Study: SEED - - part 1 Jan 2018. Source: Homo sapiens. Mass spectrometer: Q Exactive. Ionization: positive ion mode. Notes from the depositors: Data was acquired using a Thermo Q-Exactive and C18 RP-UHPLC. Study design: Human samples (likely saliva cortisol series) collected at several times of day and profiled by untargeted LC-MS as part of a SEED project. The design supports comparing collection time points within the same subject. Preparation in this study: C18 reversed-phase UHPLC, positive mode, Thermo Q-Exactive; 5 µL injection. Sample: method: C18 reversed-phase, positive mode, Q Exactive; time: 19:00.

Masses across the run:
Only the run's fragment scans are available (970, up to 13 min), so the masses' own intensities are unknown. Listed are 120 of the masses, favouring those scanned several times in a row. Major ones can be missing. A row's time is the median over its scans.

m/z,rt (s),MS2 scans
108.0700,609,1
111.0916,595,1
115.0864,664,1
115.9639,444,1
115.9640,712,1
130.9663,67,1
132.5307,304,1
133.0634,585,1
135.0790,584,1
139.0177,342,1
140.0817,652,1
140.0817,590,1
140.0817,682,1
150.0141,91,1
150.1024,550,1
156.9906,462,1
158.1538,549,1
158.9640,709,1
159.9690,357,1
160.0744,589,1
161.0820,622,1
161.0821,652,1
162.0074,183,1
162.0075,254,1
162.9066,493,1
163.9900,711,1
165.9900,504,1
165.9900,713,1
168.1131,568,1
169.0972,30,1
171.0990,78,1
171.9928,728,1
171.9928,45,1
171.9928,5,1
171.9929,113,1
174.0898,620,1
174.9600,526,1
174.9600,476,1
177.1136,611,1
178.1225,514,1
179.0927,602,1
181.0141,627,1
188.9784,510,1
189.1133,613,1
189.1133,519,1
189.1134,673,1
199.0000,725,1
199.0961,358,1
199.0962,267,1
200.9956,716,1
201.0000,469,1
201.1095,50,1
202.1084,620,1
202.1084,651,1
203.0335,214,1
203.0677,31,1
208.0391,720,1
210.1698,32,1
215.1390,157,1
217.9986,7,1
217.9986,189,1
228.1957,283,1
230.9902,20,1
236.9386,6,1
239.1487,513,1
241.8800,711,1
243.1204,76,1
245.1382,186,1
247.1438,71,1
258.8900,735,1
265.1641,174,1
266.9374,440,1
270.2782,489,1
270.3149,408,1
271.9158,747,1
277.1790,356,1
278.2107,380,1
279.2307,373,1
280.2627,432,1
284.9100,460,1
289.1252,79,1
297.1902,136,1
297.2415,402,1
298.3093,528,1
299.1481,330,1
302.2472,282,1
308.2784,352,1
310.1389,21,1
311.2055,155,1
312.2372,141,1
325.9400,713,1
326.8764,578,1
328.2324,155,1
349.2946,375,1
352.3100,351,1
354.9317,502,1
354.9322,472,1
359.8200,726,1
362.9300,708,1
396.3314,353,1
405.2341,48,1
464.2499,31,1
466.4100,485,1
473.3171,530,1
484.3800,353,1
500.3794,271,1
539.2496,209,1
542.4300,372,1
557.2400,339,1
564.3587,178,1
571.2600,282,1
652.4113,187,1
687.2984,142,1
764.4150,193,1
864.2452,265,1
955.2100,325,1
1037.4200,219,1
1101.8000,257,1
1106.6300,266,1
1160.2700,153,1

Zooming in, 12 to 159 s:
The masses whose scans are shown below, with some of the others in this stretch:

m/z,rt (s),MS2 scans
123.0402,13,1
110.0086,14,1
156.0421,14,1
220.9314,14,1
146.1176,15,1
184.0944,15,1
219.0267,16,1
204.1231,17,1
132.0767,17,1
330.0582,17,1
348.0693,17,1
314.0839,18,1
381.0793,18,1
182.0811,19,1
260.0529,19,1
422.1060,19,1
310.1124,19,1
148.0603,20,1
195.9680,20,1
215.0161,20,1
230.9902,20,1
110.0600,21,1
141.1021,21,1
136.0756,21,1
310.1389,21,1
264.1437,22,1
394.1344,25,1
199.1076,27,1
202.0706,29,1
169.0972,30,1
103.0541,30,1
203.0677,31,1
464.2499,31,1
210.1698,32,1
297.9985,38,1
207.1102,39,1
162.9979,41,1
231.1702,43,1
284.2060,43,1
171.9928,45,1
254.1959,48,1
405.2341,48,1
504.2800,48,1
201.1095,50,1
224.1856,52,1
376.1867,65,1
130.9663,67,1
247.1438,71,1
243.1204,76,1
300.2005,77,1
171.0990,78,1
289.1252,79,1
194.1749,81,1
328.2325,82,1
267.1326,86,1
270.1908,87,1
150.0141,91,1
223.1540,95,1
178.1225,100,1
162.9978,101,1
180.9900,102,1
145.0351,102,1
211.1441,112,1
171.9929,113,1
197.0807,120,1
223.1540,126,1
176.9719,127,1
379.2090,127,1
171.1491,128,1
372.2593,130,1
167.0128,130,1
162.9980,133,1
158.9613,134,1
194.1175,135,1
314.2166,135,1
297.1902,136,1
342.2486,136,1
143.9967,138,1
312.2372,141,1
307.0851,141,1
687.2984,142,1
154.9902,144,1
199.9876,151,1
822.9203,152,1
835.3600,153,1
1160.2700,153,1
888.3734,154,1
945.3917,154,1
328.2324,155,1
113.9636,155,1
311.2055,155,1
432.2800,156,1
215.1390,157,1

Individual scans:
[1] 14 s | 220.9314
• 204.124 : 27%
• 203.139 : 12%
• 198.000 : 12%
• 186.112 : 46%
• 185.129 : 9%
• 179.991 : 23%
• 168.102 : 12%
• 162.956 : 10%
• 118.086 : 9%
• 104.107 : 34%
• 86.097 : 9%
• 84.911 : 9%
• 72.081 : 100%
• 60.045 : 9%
No confident match or formula.

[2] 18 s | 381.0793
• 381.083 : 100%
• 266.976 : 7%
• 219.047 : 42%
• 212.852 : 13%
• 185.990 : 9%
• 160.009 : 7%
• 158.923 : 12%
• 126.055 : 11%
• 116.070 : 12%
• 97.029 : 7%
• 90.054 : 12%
Reads as inorganic or metal-containing ion. A better scan would help confirm this. (p = 0.78)

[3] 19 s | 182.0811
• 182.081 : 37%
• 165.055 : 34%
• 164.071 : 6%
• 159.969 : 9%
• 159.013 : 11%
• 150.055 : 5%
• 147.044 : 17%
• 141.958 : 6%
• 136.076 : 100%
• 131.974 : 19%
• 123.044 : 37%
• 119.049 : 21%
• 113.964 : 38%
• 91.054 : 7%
[M+H]+ of C9H11NO3, probably Tyrosine, NC(Cc1ccc(O)cc1)C(=O)O. (p = 0.76).
Assigned peaks: 91.054 = C7H7+ benzyl/tropylium | 119.049 = C8H7O+ (loss of CH5NO2) | 123.044 = C7H7O2+ (loss of C2H5NO) | 136.076 = C8H10NO+ tyrosine immonium | 147.044 = C9H7O2+ (loss of H2O + NH3) | 150.055 = C8H8NO2+ (loss of CH4O) | 164.071 = C9H10NO2+ (loss of H2O) | 165.055 = C9H9O3+ (loss of NH3) | 182.081 = C9H12NO3+ (precursor)
Structure candidates for C9H11NO3 [M+H]+, most likely first: 0.76 Tyrosine, NC(Cc1ccc(O)cc1)C(=O)O | 0.24 other

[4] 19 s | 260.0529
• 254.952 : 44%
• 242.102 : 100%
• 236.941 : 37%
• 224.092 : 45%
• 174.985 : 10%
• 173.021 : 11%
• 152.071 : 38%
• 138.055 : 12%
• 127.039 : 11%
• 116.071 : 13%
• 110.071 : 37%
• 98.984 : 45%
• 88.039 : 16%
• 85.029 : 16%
Ion formula C6H15NO8P+; adduct and structure open. Much of the strong signal is not assigned to this ion.

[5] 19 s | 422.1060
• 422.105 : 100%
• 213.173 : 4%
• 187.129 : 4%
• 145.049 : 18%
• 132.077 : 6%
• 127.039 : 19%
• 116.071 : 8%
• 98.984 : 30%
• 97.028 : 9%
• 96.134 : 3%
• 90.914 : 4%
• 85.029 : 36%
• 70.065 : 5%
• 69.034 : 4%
Formula candidates: C12H25NO13P+ 0.70. Under C12H25NO13P+: fragments: 145.049 C6H9O4+, 127.039 C6H7O3+, 116.071 C5H10NO2+, 98.984 H4O4P+, 97.028 C5H5O2+, 85.029 C4H5O2+, 70.065 C4H8N+, 69.034 C4H5O+.

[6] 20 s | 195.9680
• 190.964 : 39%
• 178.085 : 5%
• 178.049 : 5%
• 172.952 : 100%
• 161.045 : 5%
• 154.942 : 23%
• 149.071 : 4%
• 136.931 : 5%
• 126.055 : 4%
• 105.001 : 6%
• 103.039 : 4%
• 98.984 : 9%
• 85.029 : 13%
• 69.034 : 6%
Reads as inorganic or metal-containing ion. A better scan would help confirm this. (p = 0.78)

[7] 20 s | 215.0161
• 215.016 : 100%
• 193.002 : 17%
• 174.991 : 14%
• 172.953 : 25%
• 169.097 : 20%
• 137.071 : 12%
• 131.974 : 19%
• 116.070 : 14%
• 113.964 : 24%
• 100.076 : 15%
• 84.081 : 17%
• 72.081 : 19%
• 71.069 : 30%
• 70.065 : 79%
Unassigned.

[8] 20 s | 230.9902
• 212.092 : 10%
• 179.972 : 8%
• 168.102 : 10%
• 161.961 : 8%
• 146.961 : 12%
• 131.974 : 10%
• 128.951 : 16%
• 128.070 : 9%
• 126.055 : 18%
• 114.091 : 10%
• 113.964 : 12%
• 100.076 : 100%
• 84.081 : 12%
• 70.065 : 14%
Unassigned.

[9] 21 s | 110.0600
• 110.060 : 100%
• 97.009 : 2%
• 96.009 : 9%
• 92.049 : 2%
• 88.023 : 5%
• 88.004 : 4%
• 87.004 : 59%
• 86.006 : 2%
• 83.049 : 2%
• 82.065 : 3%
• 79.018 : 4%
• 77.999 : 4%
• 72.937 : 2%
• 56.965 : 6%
Ion formula probably C6H8NO+. Possibly formed in the source.

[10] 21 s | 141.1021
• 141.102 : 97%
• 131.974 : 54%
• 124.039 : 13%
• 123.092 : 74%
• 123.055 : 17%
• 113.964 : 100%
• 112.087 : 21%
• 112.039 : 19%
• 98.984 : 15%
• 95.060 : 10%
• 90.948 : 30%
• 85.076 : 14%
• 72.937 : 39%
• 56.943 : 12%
Ion formula C7H13N2O+; adduct and structure open.

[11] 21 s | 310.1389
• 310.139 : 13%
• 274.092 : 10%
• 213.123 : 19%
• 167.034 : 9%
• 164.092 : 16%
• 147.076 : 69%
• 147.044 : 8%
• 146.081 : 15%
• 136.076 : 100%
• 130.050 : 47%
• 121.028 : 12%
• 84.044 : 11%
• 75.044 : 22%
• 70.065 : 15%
[M+H]+ of C14H19N3O5; probably tyrosylglutamine, NC(=O)CCC(NC(=O)C(N)Cc1ccc(O)cc1)C(=O)O or a near isomer. (p = 0.72). Likely class: Carboxylic acids and derivatives.
Assigned peaks: 70.065 = C4H8N+ | 75.044 = C3H7O2+ | 84.044 = C4H6NO+ | 121.028 = C7H5O2+ | 130.050 = C5H8NO3+ | 136.076 = C8H10NO+ | 146.081 = C6H12NO3+ | 147.044 = C9H7O2+ | 147.076 = C5H11N2O3+ | 164.092 = C6H14NO4+ | 167.034 = C8H7O4+ | 213.123 = C10H17N2O3+ (loss of C4H3NO2) | 310.139 = C14H20N3O5+ (precursor)

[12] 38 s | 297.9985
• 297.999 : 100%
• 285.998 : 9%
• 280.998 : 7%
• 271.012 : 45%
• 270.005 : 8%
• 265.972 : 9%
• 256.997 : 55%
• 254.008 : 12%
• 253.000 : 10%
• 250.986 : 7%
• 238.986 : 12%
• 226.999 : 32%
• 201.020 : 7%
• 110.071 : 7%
Precursor loses CH4O to 265.972, CO2 to 254.008.

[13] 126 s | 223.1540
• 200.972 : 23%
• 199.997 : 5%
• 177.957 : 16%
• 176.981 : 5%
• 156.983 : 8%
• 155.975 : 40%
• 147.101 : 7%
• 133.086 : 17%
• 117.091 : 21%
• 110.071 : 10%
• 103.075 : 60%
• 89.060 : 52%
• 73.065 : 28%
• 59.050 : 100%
Likely formula C10H22O5 ([M+H]+, ion C10H23O5+). (p = 1.00). Likely class: Organooxygen compounds.
Assigned peaks: 59.050 = C3H7O+ | 73.065 = C4H9O+ | 89.060 = C4H9O2+ | 103.075 = C5H11O2+ | 117.091 = C6H13O2+ | 133.086 = C6H13O3+ (loss of C4H10O2) | 147.101 = C7H15O3+ (loss of C3H8O2)

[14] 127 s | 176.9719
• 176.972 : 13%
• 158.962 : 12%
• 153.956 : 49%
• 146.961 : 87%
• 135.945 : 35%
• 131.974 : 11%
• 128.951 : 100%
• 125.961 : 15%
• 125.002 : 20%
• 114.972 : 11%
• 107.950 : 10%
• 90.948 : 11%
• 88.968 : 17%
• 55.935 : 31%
Reads as inorganic or metal-containing ion. (p = 0.80)

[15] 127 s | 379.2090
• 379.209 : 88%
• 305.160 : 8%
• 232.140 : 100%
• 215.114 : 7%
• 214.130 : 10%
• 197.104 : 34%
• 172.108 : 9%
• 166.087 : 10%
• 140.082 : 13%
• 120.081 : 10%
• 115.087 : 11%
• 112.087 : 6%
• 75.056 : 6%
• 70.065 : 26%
[M+H]+ of C17H26N6O4; probably Gly-Arg-Phe, NCC(=O)NC(CCCN=C(N)N)C(=O)NC(Cc1ccccc1)C(=O)O or a near isomer. (p = 0.72). Likely class: Polypeptides.
Assigned peaks: 70.065 = C4H8N+ | 75.056 = C2H7N2O+ | 112.087 = C5H10N3+ | 115.087 = C5H11N2O+ | 120.081 = C8H10N+ | 140.082 = C6H10N3O+ | 166.087 = C9H12NO2+ | 172.108 = C7H14N3O2+ | 197.104 = C8H13N4O2+ | 214.130 = C8H16N5O2+ | 215.114 = C8H15N4O3+ | 232.140 = C8H18N5O3+ | 305.160 = C15H21N4O3+ (loss of C2H6N2O) | 379.209 = C17H27N6O4+ (precursor)

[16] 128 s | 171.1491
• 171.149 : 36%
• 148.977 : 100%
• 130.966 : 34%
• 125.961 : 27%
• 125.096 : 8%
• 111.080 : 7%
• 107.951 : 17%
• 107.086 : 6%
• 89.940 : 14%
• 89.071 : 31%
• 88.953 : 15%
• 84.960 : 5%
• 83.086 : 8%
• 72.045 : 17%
Ion formula probably C9H19N2O+. Much of the strong signal is not assigned to this ion.

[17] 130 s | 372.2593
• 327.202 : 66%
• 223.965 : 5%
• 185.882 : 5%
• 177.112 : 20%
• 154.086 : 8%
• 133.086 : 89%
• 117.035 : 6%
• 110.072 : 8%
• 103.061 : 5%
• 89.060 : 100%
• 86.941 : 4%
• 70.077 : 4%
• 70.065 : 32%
Ion formula probably C16H38NO8+. (p = 0.87).
Assigned peaks: 89.060 = C4H9O2+ | 133.086 = C6H13O3+ | 154.086 = C8H12NO2+ | 177.112 = C8H17O4+ | 327.202 = C14H31O8+ (loss of C2H7N)

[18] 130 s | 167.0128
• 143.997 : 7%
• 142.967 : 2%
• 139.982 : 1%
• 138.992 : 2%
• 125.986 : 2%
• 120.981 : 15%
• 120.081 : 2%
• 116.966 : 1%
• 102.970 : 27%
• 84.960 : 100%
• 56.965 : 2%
Reads as inorganic or metal-containing ion. (p = 0.80)

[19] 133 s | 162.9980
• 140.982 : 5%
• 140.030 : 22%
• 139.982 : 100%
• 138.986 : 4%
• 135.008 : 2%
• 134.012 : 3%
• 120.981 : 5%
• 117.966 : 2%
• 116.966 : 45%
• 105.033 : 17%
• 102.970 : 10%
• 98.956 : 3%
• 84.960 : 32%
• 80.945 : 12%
Reads as inorganic or metal-containing ion. A better scan would help confirm this. (p = 0.78)

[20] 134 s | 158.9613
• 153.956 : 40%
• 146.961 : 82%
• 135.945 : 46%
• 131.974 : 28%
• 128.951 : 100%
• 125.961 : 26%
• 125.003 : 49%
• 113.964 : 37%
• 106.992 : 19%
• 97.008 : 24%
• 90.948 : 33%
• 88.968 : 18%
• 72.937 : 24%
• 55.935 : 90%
Reads as salt cluster ion. (p = 0.80)

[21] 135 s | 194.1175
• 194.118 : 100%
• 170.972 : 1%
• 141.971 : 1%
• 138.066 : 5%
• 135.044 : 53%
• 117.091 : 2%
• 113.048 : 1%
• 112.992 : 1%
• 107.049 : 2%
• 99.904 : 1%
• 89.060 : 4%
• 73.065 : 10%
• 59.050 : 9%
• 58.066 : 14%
[M]+ of C11H16NO2; best candidate, uncertain: (4-carboxyphenyl)methyl-trimethylazanium, C[N+](C)(C)Cc1ccc(C(=O)O)cc1. (p = 0.54).
Assigned peaks: 58.066 = C3H8N+ | 59.050 = C3H7O+ | 73.065 = C4H9O+ | 135.044 = C8H7O2+ (loss of C3H9N) | 194.118 = C11H16NO2+ (precursor)
Structure candidates for C11H16NO2 [M]+, most likely first: 0.54 (4-carboxyphenyl)methyl-trimethylazanium, C[N+](C)(C)Cc1ccc(C(=O)O)cc1 | 0.06 (3-carboxyphenyl)methyl-trimethylazanium, C[N+](C)(C)Cc1cccc(C(=O)O)c1 | 0.40 other

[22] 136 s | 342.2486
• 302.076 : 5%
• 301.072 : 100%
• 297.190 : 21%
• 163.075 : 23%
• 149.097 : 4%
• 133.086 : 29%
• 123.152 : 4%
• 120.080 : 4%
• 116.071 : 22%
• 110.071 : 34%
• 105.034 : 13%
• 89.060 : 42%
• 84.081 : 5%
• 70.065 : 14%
Ion formula probably C15H36NO7+. A better scan would help confirm this. (p = 0.77).
Assigned peaks: 89.060 = C4H9O2+ | 105.034 = C7H5O+ | 133.086 = C6H13O3+ | 163.075 = C10H11O2+ | 297.190 = C13H29O7+ (loss of C2H7N)

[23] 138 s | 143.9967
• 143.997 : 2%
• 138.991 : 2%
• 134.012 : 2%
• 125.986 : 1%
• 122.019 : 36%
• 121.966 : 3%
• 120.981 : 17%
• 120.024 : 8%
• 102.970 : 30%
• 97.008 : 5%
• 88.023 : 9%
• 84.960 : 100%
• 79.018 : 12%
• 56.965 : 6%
Reads as inorganic or metal-containing ion. (p = 0.80)

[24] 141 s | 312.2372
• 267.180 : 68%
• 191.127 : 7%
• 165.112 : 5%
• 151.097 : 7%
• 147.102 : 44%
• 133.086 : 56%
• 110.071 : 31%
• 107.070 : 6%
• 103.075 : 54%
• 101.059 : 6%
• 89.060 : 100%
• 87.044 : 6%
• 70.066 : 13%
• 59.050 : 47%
Ion formula probably C14H34NO6+. The call may need more than this one scan. (p = 0.51).
Assigned peaks: 59.050 = C3H7O+ | 87.044 = C4H7O2+ | 89.060 = C4H9O2+ | 101.059 = C5H9O2+ | 103.075 = C5H11O2+ | 107.070 = C4H11O3+ | 133.086 = C6H13O3+ | 147.102 = C7H15O3+ | 151.097 = C6H15O4+ | 165.112 = C7H17O4+ | 267.180 = C12H27O6+ (loss of C2H7N)

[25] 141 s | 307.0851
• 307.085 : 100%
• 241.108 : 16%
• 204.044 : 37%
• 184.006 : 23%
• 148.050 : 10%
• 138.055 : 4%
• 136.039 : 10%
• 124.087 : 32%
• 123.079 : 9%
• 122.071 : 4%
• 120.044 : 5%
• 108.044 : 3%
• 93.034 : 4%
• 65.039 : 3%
[M+H]+ of C13H14N4O3S, probably Cc1cc(C)nc(NS(=O)(=O)c2ccc(NC=O)cc2)n1. (p = 0.73). Likely class: Benzene and substituted derivatives.
Assigned peaks: 65.039 = C5H5+ | 93.034 = C6H5O+ | 108.044 = C6H6NO+ | 120.044 = C7H6NO+ (piece *c1ccc(NC=O)cc1) | 122.071 = C6H8N3+ (piece *Nc1nc(C)cc(C)n1) | 123.079 = C6H9N3+• | 124.087 = C6H10N3+ (piece *Nc1nc(C)cc(C)n1) | 136.039 = C7H6NO2+ | 138.055 = C7H8NO2+ | 148.050 = C7H6N3O+ | 184.006 = C7H6NO3S+ (piece *S(=O)(=O)c1ccc(NC=O)cc1) | 204.044 = C6H10N3O3S+ | 241.108 = C13H13N4O+ (loss of H2O2S) | 307.085 = C13H15N4O3S+ (precursor)
Structure candidates for C13H14N4O3S [M+H]+, most likely first: 0.73 Cc1cc(C)nc(NS(=O)(=O)c2ccc(NC=O)cc2)n1 | 0.27 other

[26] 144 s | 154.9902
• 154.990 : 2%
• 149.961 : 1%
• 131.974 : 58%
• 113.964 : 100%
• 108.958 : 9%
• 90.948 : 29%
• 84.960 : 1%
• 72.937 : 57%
Reads as inorganic or metal-containing ion. (p = 0.80)

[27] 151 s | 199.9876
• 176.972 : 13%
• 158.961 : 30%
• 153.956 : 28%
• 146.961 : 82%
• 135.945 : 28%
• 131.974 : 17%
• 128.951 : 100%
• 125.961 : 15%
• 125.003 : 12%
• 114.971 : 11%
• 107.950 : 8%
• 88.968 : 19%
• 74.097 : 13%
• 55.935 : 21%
Reads as inorganic or metal-containing ion. (p = 0.80)

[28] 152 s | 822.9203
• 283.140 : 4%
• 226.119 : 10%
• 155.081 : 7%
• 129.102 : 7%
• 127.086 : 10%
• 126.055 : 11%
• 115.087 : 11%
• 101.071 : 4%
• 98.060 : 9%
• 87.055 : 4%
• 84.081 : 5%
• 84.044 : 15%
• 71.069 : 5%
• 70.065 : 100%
Low-mass fragments fit 155.081 C7H11N2O2+, 129.102 C6H13N2O+, 127.086 C6H11N2O+, 126.055 C6H8NO2+, 115.087 C5H11N2O+, 98.060 C5H8NO+, 84.044 C4H6NO+, 70.065 C4H8N+. Often a marker: 70.065 (proline immonium); isomers are possible.

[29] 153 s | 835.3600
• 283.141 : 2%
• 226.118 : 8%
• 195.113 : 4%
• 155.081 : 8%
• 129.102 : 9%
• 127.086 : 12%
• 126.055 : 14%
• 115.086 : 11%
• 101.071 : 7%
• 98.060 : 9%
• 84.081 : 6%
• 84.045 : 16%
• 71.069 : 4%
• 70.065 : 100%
Low-mass fragments fit 155.081 C7H11N2O2+, 129.102 C6H13N2O+, 127.086 C6H11N2O+, 126.055 C6H8NO2+, 115.086 C5H11N2O+, 101.071 C4H9N2O+, 98.060 C5H8NO+, 84.081 C5H10N+, 84.045 C4H6NO+, 70.065 C4H8N+. Often a marker: 84.045 (glutamate or glutamine fragment), 70.065 (proline immonium); isomers are possible.

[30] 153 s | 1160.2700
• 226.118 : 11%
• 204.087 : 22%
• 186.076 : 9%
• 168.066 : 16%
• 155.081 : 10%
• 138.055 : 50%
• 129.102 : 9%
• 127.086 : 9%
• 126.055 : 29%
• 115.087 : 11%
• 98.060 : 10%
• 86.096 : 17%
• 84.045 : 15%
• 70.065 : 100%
Low-mass fragments fit 168.066 C8H10NO3+, 155.081 C7H11N2O2+, 138.055 C7H8NO2+, 129.102 C6H13N2O+, 127.086 C6H11N2O+, 126.055 C6H8NO2+, 115.087 C5H11N2O+, 98.060 C5H8NO+, 86.096 C5H12N+, 84.045 C4H6NO+, 70.065 C4H8N+. Often a marker: 86.096 (leucine or isoleucine immonium), 84.045 (glutamate or glutamine fragment), 70.065 (proline immonium); isomers are possible.

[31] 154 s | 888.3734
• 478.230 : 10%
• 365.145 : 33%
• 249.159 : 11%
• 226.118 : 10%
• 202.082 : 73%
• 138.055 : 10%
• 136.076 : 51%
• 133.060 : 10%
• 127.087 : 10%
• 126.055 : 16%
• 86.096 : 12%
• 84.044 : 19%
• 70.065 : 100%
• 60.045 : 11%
Likely formula C39H53N9O15 ([M+H]+, ion C39H54N9O15+). (p = 0.77).
Assigned peaks: 60.045 = C2H6NO+ | 70.065 = C4H8N+ | 84.044 = C4H6NO+ | 86.096 = C5H12N+ | 126.055 = C6H8NO2+ | 127.087 = C6H11N2O+ | 133.060 = C4H9N2O3+ | 136.076 = C8H10NO+ | 138.055 = C7H8NO2+ | 202.082 = C7H12N3O4+ | 226.118 = C10H16N3O3+ | 249.159 = C14H21N2O2+

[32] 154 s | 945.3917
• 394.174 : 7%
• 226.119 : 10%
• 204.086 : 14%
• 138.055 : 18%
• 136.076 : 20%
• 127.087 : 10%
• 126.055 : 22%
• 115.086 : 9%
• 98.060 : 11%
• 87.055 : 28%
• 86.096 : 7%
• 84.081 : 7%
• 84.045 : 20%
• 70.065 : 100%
Low-mass fragments fit 138.055 C7H8NO2+, 136.076 C8H10NO+, 127.087 C6H11N2O+, 126.055 C6H8NO2+, 115.086 C5H11N2O+, 98.060 C5H8NO+, 87.055 C3H7N2O+, 86.096 C5H12N+, 84.081 C5H10N+, 84.045 C4H6NO+, 70.065 C4H8N+. Often a marker: 136.076 (tyrosine immonium), 84.045 (glutamate or glutamine fragment), 70.065 (proline immonium); isomers are possible.

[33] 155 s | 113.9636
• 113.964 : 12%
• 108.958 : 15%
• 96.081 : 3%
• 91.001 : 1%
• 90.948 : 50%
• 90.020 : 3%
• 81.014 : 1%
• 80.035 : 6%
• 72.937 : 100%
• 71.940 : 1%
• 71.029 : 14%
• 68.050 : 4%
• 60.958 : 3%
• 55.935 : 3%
Likely iron adduct ion: FeC2H4NO+. (p = 0.97)

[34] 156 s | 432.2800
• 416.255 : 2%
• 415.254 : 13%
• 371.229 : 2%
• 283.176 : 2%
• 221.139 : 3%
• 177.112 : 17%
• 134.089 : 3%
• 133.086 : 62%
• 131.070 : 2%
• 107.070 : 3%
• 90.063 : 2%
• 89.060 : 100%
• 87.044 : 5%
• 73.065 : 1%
[M+NH4]+ of C18H38O10, probably Nonaethylene glycol, OCCOCCOCCOCCOCCOCCOCCOCCOCCO. (p = 0.88). Likely class: Organooxygen compounds.
Assigned peaks: 87.044 = C4H7O2+ | 89.060 = C4H9O2+ (piece *CCOCCO) | 133.086 = C6H13O3+ (piece *CCOCCOCCO) | 177.112 = C8H17O4+ (piece *CCOCCOCCOCCO) | 415.254 = C18H39O10+ (loss of NH3)
Structure candidates for C18H38O10 [M+NH4]+, most likely first: 0.88 Nonaethylene glycol, OCCOCCOCCOCCOCCOCCOCCOCCOCCO | 0.12 other

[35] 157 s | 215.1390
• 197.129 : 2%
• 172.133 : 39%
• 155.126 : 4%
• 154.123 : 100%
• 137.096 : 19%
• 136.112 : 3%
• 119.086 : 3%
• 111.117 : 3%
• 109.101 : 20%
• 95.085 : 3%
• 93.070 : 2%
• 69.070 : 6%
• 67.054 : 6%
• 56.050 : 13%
[M+H]+ of C10H18N2O3, probably Dethiobiotin, CC1NC(=O)NC1CCCCCC(=O)O. (p = 0.78).
Assigned peaks: 56.050 = C3H6N+ | 67.054 = C5H7+ | 69.070 = C5H9+ | 109.101 = C8H13+ | 137.096 = C9H13O+ (loss of CH6N2O2) | 154.123 = C9H16NO+ (loss of CH3NO2) | 172.133 = C9H18NO2+ (loss of HNCO)
Structure candidates for C10H18N2O3 [M+H]+, most likely first: 0.78 Dethiobiotin, CC1NC(=O)NC1CCCCCC(=O)O | 0.22 other

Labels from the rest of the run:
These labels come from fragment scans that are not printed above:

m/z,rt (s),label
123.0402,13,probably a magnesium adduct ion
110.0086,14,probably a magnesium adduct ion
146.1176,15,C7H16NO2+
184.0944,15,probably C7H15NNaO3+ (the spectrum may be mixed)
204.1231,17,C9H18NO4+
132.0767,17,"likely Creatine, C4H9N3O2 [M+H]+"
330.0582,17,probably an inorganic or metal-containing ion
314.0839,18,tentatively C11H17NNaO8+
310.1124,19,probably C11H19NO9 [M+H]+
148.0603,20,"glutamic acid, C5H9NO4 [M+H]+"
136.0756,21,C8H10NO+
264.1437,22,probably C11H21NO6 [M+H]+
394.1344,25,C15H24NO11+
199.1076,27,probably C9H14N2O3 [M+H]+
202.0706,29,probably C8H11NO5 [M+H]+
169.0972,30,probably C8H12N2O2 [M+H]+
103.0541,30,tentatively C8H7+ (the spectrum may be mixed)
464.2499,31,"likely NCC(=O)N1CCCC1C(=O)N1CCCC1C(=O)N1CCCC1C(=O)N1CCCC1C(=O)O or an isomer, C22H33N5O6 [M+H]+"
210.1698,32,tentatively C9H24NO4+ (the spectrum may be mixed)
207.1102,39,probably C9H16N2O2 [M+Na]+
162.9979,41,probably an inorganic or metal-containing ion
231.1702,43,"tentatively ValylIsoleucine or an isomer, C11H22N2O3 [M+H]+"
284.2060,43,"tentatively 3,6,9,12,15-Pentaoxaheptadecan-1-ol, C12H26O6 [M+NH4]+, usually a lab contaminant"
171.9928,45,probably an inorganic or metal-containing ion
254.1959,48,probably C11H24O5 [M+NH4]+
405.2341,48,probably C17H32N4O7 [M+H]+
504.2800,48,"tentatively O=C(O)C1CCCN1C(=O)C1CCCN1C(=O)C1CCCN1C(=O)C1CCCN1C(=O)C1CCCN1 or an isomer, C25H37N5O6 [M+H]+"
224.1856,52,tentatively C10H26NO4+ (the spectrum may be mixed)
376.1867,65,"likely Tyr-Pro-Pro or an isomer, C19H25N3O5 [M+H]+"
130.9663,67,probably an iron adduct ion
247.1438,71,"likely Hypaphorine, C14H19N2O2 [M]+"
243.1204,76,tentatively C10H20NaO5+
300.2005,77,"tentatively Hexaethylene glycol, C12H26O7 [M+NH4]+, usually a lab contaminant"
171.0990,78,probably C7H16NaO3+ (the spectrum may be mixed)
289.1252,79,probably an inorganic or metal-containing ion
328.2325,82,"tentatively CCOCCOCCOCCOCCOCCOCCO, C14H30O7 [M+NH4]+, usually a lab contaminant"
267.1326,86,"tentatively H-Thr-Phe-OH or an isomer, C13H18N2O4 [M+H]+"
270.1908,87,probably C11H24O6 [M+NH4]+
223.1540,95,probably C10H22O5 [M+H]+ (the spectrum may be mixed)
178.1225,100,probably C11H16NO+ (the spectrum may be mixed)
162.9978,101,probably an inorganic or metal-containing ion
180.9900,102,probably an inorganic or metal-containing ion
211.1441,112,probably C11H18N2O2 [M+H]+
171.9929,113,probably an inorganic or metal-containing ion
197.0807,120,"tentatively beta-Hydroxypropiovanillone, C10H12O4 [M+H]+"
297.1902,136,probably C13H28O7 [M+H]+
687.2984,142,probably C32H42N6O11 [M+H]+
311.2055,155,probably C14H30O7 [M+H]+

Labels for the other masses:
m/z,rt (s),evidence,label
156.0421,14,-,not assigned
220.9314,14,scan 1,not assigned
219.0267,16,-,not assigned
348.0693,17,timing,probably [M+K]+ of the molecule that gives 310.1124 (C11H19NO9)
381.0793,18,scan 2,probably an inorganic or metal-containing ion
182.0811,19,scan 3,"likely Tyrosine, C9H11NO3 [M+H]+"
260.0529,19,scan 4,probably C6H15NO8P+ (the spectrum may be mixed)
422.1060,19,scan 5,not assigned
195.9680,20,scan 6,probably an inorganic or metal-containing ion
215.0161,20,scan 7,not assigned
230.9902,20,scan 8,not assigned
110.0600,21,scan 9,tentatively C6H8NO+
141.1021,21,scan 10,probably C7H13N2O+
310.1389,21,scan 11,"likely tyrosylglutamine or an isomer, C14H19N3O5 [M+H]+"
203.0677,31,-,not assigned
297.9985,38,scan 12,not assigned
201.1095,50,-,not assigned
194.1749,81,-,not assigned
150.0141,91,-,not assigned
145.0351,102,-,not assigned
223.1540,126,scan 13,probably C10H22O5 [M+H]+
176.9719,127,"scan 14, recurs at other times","probably an inorganic or metal-containing ion (perhaps background, or a peak's tail)"
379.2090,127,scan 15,"likely Gly-Arg-Phe or an isomer, C17H26N6O4 [M+H]+"
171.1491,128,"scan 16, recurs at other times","tentatively C9H19N2O+ (the spectrum may be mixed) (perhaps background, or a peak's tail)"
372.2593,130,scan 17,tentatively C16H38NO8+
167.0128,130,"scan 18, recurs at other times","probably an inorganic or metal-containing ion (perhaps background, or a peak's tail)"
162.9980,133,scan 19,probably an inorganic or metal-containing ion
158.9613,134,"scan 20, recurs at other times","probably a salt cluster ion (perhaps background, or a peak's tail)"
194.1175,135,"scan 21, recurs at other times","tentatively (4-carboxyphenyl)methyl-trimethylazanium, C11H16NO2 [M]+, usually a lab contaminant (perhaps background, or a peak's tail)"
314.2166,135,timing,probably [M+NH4]+ of the molecule that gives 297.1902 (C13H28O7)
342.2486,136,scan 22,tentatively C15H36NO7+
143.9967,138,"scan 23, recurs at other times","probably an inorganic or metal-containing ion (perhaps background, or a peak's tail)"
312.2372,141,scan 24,tentatively C14H34NO6+
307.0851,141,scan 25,"likely Cc1cc(C)nc(NS(=O)(=O)c2ccc(NC=O)cc2)n1, C13H14N4O3S [M+H]+"
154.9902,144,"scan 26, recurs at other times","probably an inorganic or metal-containing ion (perhaps background, or a peak's tail)"
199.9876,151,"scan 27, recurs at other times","probably an inorganic or metal-containing ion (perhaps background, or a peak's tail)"
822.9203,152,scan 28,not assigned
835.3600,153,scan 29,not assigned
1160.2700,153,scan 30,not assigned
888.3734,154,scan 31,probably C39H53N9O15 [M+H]+
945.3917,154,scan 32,not assigned
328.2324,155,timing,probably [M+NH4]+ of the molecule that gives 311.2055 (C14H30O7)
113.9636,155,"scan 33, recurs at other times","probably an iron adduct ion (perhaps background, or a peak's tail)"
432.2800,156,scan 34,"likely Nonaethylene glycol, C18H38O10 [M+NH4]+, usually a lab contaminant"
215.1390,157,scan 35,"likely Dethiobiotin, C10H18N2O3 [M+H]+"

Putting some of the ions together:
- At 19 s, 2 masses probably come from one molecule, C11H19NO9: 310.1124 [M+H]+ and 348.0693 [M+K]+.
- At 136 s, 2 masses probably come from one molecule, C13H28O7: 297.1902 [M+H]+ and 314.2166 [M+NH4]+.
- At 155 s, 2 masses probably come from one molecule, C14H30O7: 311.2055 [M+H]+ and 328.2324 [M+NH4]+.